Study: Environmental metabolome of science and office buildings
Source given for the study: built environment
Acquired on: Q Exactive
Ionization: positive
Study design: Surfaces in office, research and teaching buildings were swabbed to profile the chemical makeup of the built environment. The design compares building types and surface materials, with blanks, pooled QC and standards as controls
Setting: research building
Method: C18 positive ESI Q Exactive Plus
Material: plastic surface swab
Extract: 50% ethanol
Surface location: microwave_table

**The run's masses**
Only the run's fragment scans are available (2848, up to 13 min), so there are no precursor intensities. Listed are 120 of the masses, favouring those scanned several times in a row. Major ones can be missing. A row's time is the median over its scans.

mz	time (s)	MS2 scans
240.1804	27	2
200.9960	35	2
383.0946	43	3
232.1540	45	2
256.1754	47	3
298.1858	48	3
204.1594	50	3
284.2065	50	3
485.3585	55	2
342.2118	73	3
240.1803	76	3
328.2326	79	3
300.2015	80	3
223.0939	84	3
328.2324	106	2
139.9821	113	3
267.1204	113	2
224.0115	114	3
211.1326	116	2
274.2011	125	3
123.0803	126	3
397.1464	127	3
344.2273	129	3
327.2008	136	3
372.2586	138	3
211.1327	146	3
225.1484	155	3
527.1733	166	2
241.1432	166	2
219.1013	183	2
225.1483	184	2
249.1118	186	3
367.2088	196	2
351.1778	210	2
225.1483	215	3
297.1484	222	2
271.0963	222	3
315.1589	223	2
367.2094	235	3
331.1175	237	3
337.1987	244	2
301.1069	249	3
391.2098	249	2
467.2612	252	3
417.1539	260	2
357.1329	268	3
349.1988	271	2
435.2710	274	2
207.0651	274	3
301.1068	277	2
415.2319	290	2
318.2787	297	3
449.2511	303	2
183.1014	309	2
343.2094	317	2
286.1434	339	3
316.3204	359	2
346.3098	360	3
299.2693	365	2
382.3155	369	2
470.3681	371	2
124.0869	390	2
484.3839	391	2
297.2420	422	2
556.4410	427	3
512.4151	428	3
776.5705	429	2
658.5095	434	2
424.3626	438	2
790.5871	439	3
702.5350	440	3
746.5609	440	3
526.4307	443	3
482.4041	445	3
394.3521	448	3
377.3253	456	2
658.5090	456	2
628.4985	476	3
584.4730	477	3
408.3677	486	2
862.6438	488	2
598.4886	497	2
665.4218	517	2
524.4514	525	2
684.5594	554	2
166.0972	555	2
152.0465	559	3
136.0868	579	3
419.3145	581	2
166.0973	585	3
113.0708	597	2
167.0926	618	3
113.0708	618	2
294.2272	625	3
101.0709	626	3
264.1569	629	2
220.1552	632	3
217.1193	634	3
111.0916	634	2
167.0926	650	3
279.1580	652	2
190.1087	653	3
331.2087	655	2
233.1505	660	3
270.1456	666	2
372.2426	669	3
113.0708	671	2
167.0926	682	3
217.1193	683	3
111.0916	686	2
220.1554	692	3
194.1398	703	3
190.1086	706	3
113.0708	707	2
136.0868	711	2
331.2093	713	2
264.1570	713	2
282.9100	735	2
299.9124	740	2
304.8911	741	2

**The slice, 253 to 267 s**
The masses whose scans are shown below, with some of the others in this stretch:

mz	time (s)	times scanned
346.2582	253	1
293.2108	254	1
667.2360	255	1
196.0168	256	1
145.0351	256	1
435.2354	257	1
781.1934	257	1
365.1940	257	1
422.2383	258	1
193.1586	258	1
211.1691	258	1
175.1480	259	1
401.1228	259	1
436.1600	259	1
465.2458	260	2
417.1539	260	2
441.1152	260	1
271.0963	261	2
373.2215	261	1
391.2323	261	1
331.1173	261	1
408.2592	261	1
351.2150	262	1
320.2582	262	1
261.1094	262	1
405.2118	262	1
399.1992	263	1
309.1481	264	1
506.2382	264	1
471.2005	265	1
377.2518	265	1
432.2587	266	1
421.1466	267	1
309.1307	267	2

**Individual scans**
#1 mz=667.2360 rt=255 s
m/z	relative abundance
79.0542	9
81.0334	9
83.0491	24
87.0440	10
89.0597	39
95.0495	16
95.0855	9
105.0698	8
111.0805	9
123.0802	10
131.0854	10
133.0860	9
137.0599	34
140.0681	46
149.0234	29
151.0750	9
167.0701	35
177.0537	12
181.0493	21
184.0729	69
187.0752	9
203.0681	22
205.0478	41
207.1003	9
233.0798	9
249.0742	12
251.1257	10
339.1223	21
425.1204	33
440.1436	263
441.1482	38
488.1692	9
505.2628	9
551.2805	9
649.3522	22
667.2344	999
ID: Tentatively COc1cc(C(O)C(CO)Oc2c(OC)cc(C3OCC4C(c5cc(OC)c(O)c(OC)c5)OCC34)cc2OC)cc(OC)c1O or a related isomer (C33H40O13, [M+Na]+). Likely class: Furanoid lignans.
Chance of each structure for C33H40O13 [M+Na]+: 0.32 COc1cc(C(O)C(CO)Oc2c(OC)cc(C3OCC4C(c5cc(OC)c(O)c(OC)c5)OCC34)cc2OC)cc(OC)c1O | 0.21 COc1cc(C2OCC3C(c4cc(OC)c(OC(CO)C(O)c5ccc(OC)c(O)c5OC)c(OC)c4)OCC23)cc(OC)c1O | 0.47 none of these
Assigned peaks: 83.0491: C5H7O+ | 89.0597: C4H9O2+ | 95.0495: C6H7O+ | 137.0599: C8H9O2+ | 149.0234: C8H5O3+ | 167.0701: C9H11O3+ | 177.0537: C10H9O3+ | 181.0493: C9H9O4+ | 203.0681: C10H12NaO3+ | 205.0478: C9H10NaO4+ | 339.1223: C20H19O5+ | 425.1204: C21H22NaO8+ | 440.1436: C22H25NaO8+• | 667.2344: C33H40NaO13+ (precursor)

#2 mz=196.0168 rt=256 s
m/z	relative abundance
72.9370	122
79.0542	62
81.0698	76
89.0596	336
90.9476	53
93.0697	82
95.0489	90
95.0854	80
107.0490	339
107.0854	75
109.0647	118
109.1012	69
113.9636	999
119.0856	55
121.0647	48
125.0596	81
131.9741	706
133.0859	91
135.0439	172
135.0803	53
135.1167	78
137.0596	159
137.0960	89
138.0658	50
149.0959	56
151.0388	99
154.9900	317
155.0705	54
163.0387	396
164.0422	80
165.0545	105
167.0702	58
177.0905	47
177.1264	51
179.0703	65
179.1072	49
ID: Reads as iron adduct ion (FeC6H10N3O+).

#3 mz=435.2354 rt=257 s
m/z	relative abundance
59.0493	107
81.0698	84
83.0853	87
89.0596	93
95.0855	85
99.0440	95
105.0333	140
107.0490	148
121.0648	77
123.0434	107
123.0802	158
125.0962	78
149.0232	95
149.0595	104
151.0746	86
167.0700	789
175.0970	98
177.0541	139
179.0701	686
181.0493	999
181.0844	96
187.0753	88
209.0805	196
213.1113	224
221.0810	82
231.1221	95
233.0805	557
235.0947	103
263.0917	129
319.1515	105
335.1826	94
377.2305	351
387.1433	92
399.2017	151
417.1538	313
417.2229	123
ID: By mass alone: 125.0962 C8H13O+, 123.0802 C8H11O+, 123.0434 C7H7O2+, 121.0648 C8H9O+, 107.0490 C7H7O+, 99.0440 C5H7O2+, 95.0855 C7H11+, 89.0596 C4H9O2+, 83.0853 C6H11+, 81.0698 C6H9+, 59.0493 C3H7O+. Tentative formulas, best first: C22H36NaO7+ 0.28.

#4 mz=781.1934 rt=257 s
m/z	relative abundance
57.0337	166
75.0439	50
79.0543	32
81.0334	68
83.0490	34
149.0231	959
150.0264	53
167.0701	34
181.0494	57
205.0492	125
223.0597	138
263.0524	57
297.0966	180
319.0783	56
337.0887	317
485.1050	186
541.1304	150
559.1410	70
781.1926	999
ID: By mass alone: 81.0334 C5H5O+, 75.0439 C3H7O2+, 57.0337 C3H5O+.

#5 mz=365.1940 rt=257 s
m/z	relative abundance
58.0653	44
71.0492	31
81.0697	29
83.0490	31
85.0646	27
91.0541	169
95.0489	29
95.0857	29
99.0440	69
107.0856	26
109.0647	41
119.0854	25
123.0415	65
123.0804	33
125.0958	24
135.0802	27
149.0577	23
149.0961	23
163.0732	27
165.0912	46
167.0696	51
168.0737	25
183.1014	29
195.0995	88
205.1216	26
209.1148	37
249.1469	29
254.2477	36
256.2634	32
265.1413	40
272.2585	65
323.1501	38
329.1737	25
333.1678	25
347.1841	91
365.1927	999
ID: Likely formula C18H30O6 ([M+Na]+, ion C18H30NaO6+).
Assigned peaks: 71.0492: C4H7O+ | 81.0697: C6H9+ | 83.0490: C5H7O+ | 85.0646: C5H9O+ | 91.0541: C7H7+ | 95.0489: C6H7O+ | 95.0857: C7H11+ | 99.0440: C5H7O2+ | 107.0856: C8H11+ | 109.0647: C7H9O+ | 119.0854: C9H11+ | 123.0415: C5H8NaO2+ | 123.0804: C8H11O+ | 125.0958: C8H13O+ | 135.0802: C9H11O+ | 149.0577: C7H10NaO2+ | 149.0961: C10H13O+ | 163.0732: C8H12NaO2+ | 165.0912: C10H13O2+ | 167.0696: C9H11O3+ loss of C9H19NaO3 | 183.1014: C10H15O3+ loss of C8H15NaO3 | 195.0995: C9H16NaO3+ loss of C9H14O3 | 205.1216: C13H17O2+ | 209.1148: C10H18NaO3+ loss of C8H12O3 | 265.1413: C13H22NaO4+ loss of C5H8O2 | 333.1678: C17H26NaO5+ loss of CH4O | 365.1927: C18H30NaO6+ (precursor)

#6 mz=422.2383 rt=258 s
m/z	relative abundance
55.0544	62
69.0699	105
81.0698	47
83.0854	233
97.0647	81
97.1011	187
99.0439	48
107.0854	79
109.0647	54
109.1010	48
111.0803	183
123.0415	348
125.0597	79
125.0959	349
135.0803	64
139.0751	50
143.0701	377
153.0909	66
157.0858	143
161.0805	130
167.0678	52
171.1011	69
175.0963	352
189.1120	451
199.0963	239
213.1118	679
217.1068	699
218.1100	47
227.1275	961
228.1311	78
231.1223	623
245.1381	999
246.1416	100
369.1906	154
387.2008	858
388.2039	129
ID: Ion formula probably C19H36NO9+.
Assigned peaks: 55.0544: C4H7+ | 69.0699: C5H9+ | 81.0698: C6H9+ | 83.0854: C6H11+ | 97.0647: C6H9O+ | 97.1011: C7H13+ | 99.0439: C5H7O2+ | 107.0854: C8H11+ | 109.0647: C7H9O+ | 109.1010: C8H13+ | 111.0803: C7H11O+ | 125.0597: C7H9O2+ | 125.0959: C8H13O+ | 135.0803: C9H11O+ | 139.0751: C8H11O2+ | 143.0701: C7H11O3+ | 153.0909: C9H13O2+ | 157.0858: C8H13O3+ | 161.0805: C7H13O4+ | 171.1011: C9H15O3+ | 175.0963: C8H15O4+ | 189.1120: C9H17O4+ | 199.0963: C10H15O4+ | 213.1118: C11H17O4+ | 217.1068: C10H17O5+ | 227.1275: C12H19O4+ loss of C7H17NO5 | 231.1223: C11H19O5+ loss of C8H17NO4 | 245.1381: C12H21O5+ loss of C7H15NO4 | 369.1906: C19H29O7+ loss of 2 H2O + NH3 | 387.2008: C19H31O8+ loss of H2O + NH3

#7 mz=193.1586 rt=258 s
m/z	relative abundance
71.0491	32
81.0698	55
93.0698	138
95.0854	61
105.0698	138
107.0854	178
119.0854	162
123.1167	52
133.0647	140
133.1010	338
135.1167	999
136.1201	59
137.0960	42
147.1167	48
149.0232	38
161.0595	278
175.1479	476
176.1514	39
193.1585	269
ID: Likely formula C13H20O ([M+H]+, ion C13H21O+).
Chance of each structure for C13H20O [M+H]+: 0.05 Ionone, CC(=O)C=CC1C(C)=CCCC1(C)C | 0.05 1-(3-methyl-6-prop-1-en-2-ylcyclohex-2-en-1-yl)propan-2-one, C=C(C)C1CCC(C)=CC1CC(C)=O | 0.04 pseudoionone, CC(=O)C=CC=C(C)CCC=C(C)C | 0.86 none of these
Assigned peaks: 81.0698: C6H9+ loss of C7H12O | 93.0698: C7H9+ loss of C6H12O | 95.0854: C7H11+ loss of C6H10O | 105.0698: C8H9+ loss of C5H12O | 107.0854: C8H11+ loss of C5H10O | 119.0854: C9H11+ loss of C4H10O | 123.1167: C9H15+ loss of C4H6O | 133.1010: C10H13+ loss of C3H8O | 135.1167: C10H15+ loss of C3H6O | 137.0960: C9H13O+ loss of C4H8 | 147.1167: C11H15+ loss of C2H6O | 175.1479: C13H19+ loss of H2O | 193.1585: C13H21O+ (precursor)

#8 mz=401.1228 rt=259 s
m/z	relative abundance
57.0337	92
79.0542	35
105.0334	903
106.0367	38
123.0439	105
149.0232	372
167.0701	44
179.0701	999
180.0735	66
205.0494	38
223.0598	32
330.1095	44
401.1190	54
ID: Ion formula probably C21H21O8+. This ion alone may not settle the call.
Assigned peaks: 57.0337: C3H5O+ | 105.0334: C7H5O+ | 123.0439: C7H7O2+ | 149.0232: C8H5O3+ | 167.0701: C9H11O3+ | 179.0701: C10H11O3+ | 401.1190: C21H21O8+ (precursor)

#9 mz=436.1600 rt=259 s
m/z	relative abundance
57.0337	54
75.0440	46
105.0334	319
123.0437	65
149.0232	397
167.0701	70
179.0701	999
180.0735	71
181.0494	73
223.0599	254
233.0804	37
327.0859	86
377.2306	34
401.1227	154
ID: Likely formula C21H22O9 ([M+NH4]+, ion C21H26NO9+).
Assigned peaks: 57.0337: C3H5O+ | 75.0440: C3H7O2+ | 105.0334: C7H5O+ | 123.0437: C7H7O2+ | 149.0232: C8H5O3+ | 167.0701: C9H11O3+ | 179.0701: C10H11O3+ | 181.0494: C9H9O4+ | 223.0599: C11H11O5+ | 327.0859: C18H15O6+ | 401.1227: C21H21O8+ loss of H2O + NH3

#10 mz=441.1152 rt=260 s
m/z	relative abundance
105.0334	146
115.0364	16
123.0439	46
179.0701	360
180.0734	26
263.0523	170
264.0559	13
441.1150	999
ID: Comes out with scan 9, and together they fit one molecule, C21H22O9, as [M+NH4]+ there and [M+Na]+ here. That would make the ion C21H22NaO9+.
Assigned peaks: 105.0334: C7H5O+ | 115.0364: C3H8NaO3+ | 123.0439: C7H7O2+ | 179.0701: C10H11O3+ | 263.0523: C11H12NaO6+ loss of C10H10O3 | 441.1150: C21H22NaO9+ (precursor)

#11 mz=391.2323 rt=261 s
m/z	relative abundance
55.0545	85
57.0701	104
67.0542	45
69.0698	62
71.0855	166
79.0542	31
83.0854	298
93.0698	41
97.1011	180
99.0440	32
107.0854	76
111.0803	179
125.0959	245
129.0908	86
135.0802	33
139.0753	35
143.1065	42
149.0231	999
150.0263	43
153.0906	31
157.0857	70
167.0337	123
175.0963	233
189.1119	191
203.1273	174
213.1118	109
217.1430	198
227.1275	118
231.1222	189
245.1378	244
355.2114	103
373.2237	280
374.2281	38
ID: Ion formula probably C19H35O8+.
Assigned peaks: 55.0545: C4H7+ | 57.0701: C4H9+ | 67.0542: C5H7+ | 69.0698: C5H9+ | 71.0855: C5H11+ | 83.0854: C6H11+ | 93.0698: C7H9+ | 97.1011: C7H13+ | 107.0854: C8H11+ | 111.0803: C7H11O+ | 125.0959: C8H13O+ | 129.0908: C7H13O2+ | 143.1065: C8H15O2+ | 149.0231: C8H5O3+ | 157.0857: C8H13O3+ | 167.0337: C8H7O4+ | 175.0963: C8H15O4+ | 189.1119: C9H17O4+ | 203.1273: C10H19O4+ loss of C9H16O4 | 213.1118: C11H17O4+ loss of C8H18O4 | 217.1430: C11H21O4+ loss of C8H14O4 | 227.1275: C12H19O4+ loss of C7H16O4 | 231.1222: C11H19O5+ loss of C8H16O3 | 245.1378: C12H21O5+ loss of C7H14O3 | 355.2114: C19H31O6+ loss of 2 H2O

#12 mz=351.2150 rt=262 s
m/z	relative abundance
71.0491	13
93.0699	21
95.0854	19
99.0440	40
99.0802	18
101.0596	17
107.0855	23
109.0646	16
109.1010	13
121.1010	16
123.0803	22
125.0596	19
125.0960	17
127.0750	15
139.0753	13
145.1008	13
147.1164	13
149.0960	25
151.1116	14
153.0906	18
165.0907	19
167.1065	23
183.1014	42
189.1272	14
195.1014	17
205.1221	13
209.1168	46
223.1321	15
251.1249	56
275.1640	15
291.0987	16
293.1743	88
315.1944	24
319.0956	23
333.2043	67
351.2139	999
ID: Losses from the precursor: H2O to 333.2043, 2 H2O to 315.1944. By mass alone: 151.1116 C10H15O+, 149.0960 C10H13O+, 147.1164 C11H15+, 145.1008 C11H13+, 139.0753 C8H11O2+, 127.0750 C7H11O2+, 125.0960 C8H13O+, 125.0596 C7H9O2+, 123.0803 C8H11O+, 121.1010 C9H13+, 109.1010 C8H13+, 109.0646 C7H9O+, 107.0855 C8H11+, 101.0596 C5H9O2+, 99.0802 C6H11O+, 99.0440 C5H7O2+, 95.0854 C7H11+, 93.0699 C7H9+, 71.0491 C4H7O+. Tentative formulas, best first: C18H32NaO5+ 0.17.

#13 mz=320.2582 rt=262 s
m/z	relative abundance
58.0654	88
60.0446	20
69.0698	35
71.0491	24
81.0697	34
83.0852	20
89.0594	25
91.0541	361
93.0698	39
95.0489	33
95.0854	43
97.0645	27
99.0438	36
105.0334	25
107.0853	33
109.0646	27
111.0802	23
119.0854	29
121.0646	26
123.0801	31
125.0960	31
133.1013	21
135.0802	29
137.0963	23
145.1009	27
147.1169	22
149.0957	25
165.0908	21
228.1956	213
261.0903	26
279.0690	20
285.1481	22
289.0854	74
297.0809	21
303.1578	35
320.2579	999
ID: Likely formula C20H34NO2 ([M]+, ion C20H34NO2+).
Chance of each structure for C20H34NO2 [M]+: 0.21 C[N+](C)(CCCCCCCCCCC(=O)O)Cc1ccccc1 (in silico) | 0.79 none of these
Assigned peaks: 58.0654: C3H8N+ | 60.0446: C2H6NO+ | 69.0698: C5H9+ | 71.0491: C4H7O+ | 81.0697: C6H9+ | 83.0852: C6H11+ | 91.0541: C7H7+ | 93.0698: C7H9+ | 95.0489: C6H7O+ | 95.0854: C7H11+ | 97.0645: C6H9O+ | 99.0438: C5H7O2+ | 105.0334: C7H5O+ | 107.0853: C8H11+ | 109.0646: C7H9O+ | 111.0802: C7H11O+ | 119.0854: C9H11+ | 121.0646: C8H9O+ loss of C12H25NO | 123.0801: C8H11O+ loss of C12H23NO | 125.0960: C8H13O+ loss of C12H21NO | 133.1013: C10H13+ loss of C10H21NO2 | 135.0802: C9H11O+ loss of C11H23NO | 137.0963: C9H13O+ loss of C11H21NO | 145.1009: C11H13+ loss of C9H21NO2 | 147.1169: C11H15+ loss of C9H19NO2 | 149.0957: C10H13O+ loss of C10H21NO | 165.0908: C10H13O2+ loss of C10H21N | 228.1956: C13H26NO2+ loss of C7H8 | 320.2579: C20H34NO2+ (precursor)

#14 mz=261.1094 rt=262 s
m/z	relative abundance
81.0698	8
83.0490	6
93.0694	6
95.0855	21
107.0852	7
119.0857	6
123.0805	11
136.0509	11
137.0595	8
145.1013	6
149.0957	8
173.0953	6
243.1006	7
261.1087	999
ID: Likely formula C13H18O4 ([M+Na]+, ion C13H18NaO4+). This scan alone may not settle the call.
Assigned peaks: 81.0698: C6H9+ loss of C7H9NaO4 | 83.0490: C5H7O+ loss of C8H11NaO3 | 93.0694: C7H9+ loss of C6H9NaO4 | 95.0855: C7H11+ loss of C6H7NaO4 | 107.0852: C8H11+ loss of C5H7NaO4 | 119.0857: C9H11+ loss of C4H7NaO4 | 123.0805: C8H11O+ loss of C5H7NaO3 | 136.0509: C8H8O2+• | 137.0595: C8H9O2+ loss of C5H9NaO2 | 145.1013: C11H13+ loss of C2H5NaO4 | 149.0957: C10H13O+ loss of C3H5NaO3 | 173.0953: C12H13O+ | 261.1087: C13H18NaO4+ (precursor)

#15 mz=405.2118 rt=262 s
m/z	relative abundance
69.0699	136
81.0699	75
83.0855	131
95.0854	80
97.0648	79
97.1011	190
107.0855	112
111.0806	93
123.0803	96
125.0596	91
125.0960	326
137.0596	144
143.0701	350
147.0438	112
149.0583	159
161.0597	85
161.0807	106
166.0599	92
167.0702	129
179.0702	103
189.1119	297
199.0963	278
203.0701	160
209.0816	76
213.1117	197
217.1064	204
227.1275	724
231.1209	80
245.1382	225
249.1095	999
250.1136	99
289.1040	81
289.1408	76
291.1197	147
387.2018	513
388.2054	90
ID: Composition C19H33O9+; not identified further. Likely class: Glycerolipids.
Assigned peaks: 69.0699: C5H9+ | 81.0699: C6H9+ | 83.0855: C6H11+ | 95.0854: C7H11+ | 97.0648: C6H9O+ | 97.1011: C7H13+ | 107.0855: C8H11+ | 111.0806: C7H11O+ | 123.0803: C8H11O+ | 125.0596: C7H9O2+ | 125.0960: C8H13O+ | 137.0596: C8H9O2+ | 143.0701: C7H11O3+ | 147.0438: C9H7O2+ | 161.0597: C10H9O2+ | 161.0807: C7H13O4+ | 167.0702: C9H11O3+ | 179.0702: C10H11O3+ | 189.1119: C9H17O4+ | 199.0963: C10H15O4+ | 203.0701: C12H11O3+ | 209.0816: C11H13O4+ | 213.1117: C11H17O4+ loss of C8H16O5 | 217.1064: C10H17O5+ loss of C9H16O4 | 227.1275: C12H19O4+ loss of C7H14O5 | 245.1382: C12H21O5+ loss of C7H12O4 | 387.2018: C19H31O8+ loss of H2O

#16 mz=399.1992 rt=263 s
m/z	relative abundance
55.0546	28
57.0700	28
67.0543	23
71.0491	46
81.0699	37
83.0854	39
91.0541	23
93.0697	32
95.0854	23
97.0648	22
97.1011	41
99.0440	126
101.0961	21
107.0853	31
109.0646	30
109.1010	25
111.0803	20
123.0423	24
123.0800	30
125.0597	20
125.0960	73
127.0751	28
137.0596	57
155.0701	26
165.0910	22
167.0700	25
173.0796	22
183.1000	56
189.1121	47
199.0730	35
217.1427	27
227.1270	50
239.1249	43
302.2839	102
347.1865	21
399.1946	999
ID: By mass alone: 165.0910 C10H13O2+, 155.0701 C8H11O3+, 137.0596 C8H9O2+, 127.0751 C7H11O2+, 125.0960 C8H13O+, 125.0597 C7H9O2+, 123.0800 C8H11O+, 111.0803 C7H11O+, 109.1010 C8H13+, 109.0646 C7H9O+, 107.0853 C8H11+, 101.0961 C6H13O+, 99.0440 C5H7O2+, 97.1011 C7H13+, 97.0648 C6H9O+, 95.0854 C7H11+, 93.0697 C7H9+, 91.0541 C7H7+, 83.0854 C6H11+, 81.0699 C6H9+, 71.0491 C4H7O+, 67.0543 C5H7+, 57.0700 C4H9+, 55.0546 C4H7+.

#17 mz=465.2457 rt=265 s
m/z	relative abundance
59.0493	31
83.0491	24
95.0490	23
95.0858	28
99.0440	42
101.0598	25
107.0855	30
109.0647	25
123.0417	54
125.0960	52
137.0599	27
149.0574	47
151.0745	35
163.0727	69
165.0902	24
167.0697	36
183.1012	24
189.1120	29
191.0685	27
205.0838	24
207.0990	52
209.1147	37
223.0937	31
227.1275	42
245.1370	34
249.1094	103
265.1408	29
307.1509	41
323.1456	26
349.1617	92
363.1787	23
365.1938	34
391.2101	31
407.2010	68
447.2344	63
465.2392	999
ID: Losses from the precursor: H2O to 447.2344. Tentative formulas, best first: C23H38NaO8+ 0.64. If right, neutral C23H38O8, [M+Na]+. If C23H38NaO8+: fragments: 447.2344 C23H36NaO7+, 391.2101 C22H31O6+, 365.1938 C18H30NaO6+, 363.1787 C20H27O6+, 349.1617 C17H26NaO6+, 323.1456 C15H24NaO6+, 307.1509 C15H24NaO5+, 265.1408 C13H22NaO4+, 249.1094 C12H18NaO4+, 227.1275 C12H19O4+, 223.0937 C10H16NaO4+, 209.1147 C10H18NaO3+, 207.0990 C10H16NaO3+, 205.0838 C10H14NaO3+, 191.0685 C9H12NaO3+, 189.1120 C9H17O4+, 183.1012 C10H15O3+, 167.0697 C9H11O3+, 165.0902 C10H13O2+, 163.0727 C8H12NaO2+, 151.0745 C9H11O2+, 149.0574 C7H10NaO2+, 137.0599 C8H9O2+, 125.0960 C8H13O+, 123.0417 C5H8NaO2+, 109.0647 C7H9O+, 107.0855 C8H11+, 101.0598 C5H9O2+, 99.0440 C5H7O2+, 95.0858 C7H11+, 95.0490 C6H7O+, 83.0491 C5H7O+, 59.0493 C3H7O+.

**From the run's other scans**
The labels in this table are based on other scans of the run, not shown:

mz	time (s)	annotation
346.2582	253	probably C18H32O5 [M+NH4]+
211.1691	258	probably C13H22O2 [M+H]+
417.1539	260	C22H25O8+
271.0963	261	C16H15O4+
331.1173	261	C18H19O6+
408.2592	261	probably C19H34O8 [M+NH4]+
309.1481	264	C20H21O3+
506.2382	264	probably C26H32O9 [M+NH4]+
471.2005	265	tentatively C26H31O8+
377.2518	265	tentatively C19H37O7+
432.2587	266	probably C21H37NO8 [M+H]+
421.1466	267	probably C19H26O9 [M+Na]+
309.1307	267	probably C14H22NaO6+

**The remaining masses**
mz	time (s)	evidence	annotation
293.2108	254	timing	probably [M+H-2H2O]+ of the molecule that gives 346.2582 (C18H32O5)
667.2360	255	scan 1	tentatively COc1cc(C(O)C(CO)Oc2c(OC)cc(C3OCC4C(c5cc(OC)c(O)c(OC)c5)OCC34)cc2OC)cc(OC)c1O or an isomer, C33H40O13 [M+Na]+
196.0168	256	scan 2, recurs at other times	probably an iron adduct ion (perhaps background, or a peak's tail)
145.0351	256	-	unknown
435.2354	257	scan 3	unknown
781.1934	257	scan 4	unknown
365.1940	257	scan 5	probably C18H30O6 [M+Na]+
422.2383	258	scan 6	tentatively C19H36NO9+
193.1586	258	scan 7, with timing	probably [M+H-H2O]+ of the molecule that gives 211.1691 (C13H22O2)
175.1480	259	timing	probably [M+H-2H2O]+ of the molecule that gives 211.1691 (C13H22O2)
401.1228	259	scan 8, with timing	probably [M+H-H2O]+ of the molecule that gives 436.1600 (C21H22O9)
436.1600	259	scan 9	probably C21H22O9 [M+NH4]+
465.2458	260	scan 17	unknown
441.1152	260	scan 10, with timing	probably [M+Na]+ of the molecule that gives 436.1600 (C21H22O9)
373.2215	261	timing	probably [M+H-H2O]+ of the molecule that gives 408.2592 (C19H34O8)
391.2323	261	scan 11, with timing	probably [M+H]+ of the molecule that gives 408.2592 (C19H34O8)
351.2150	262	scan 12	unknown
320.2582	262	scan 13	probably C20H34NO2 [M]+
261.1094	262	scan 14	probably C13H18O4 [M+Na]+
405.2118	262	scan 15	C19H33O9+
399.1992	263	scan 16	unknown

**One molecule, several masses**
- At 253 s, 2 masses probably come from one molecule, C18H32O5: 346.2582 [M+NH4]+ and 293.2108 [M+H-2H2O]+.
- At 258 s, 3 masses probably come from one molecule, C13H22O2: 211.1691 [M+H]+, 193.1586 [M+H-H2O]+ and 175.1480 [M+H-2H2O]+.
- At 259 s, 3 masses probably come from one molecule, C21H22O9: 436.1600 [M+NH4]+, 441.1152 [M+Na]+ and 401.1228 [M+H-H2O]+.
- At 261 s, 3 masses probably come from one molecule, C19H34O8: 408.2592 [M+NH4]+, 391.2323 [M+H]+ and 373.2215 [M+H-H2O]+.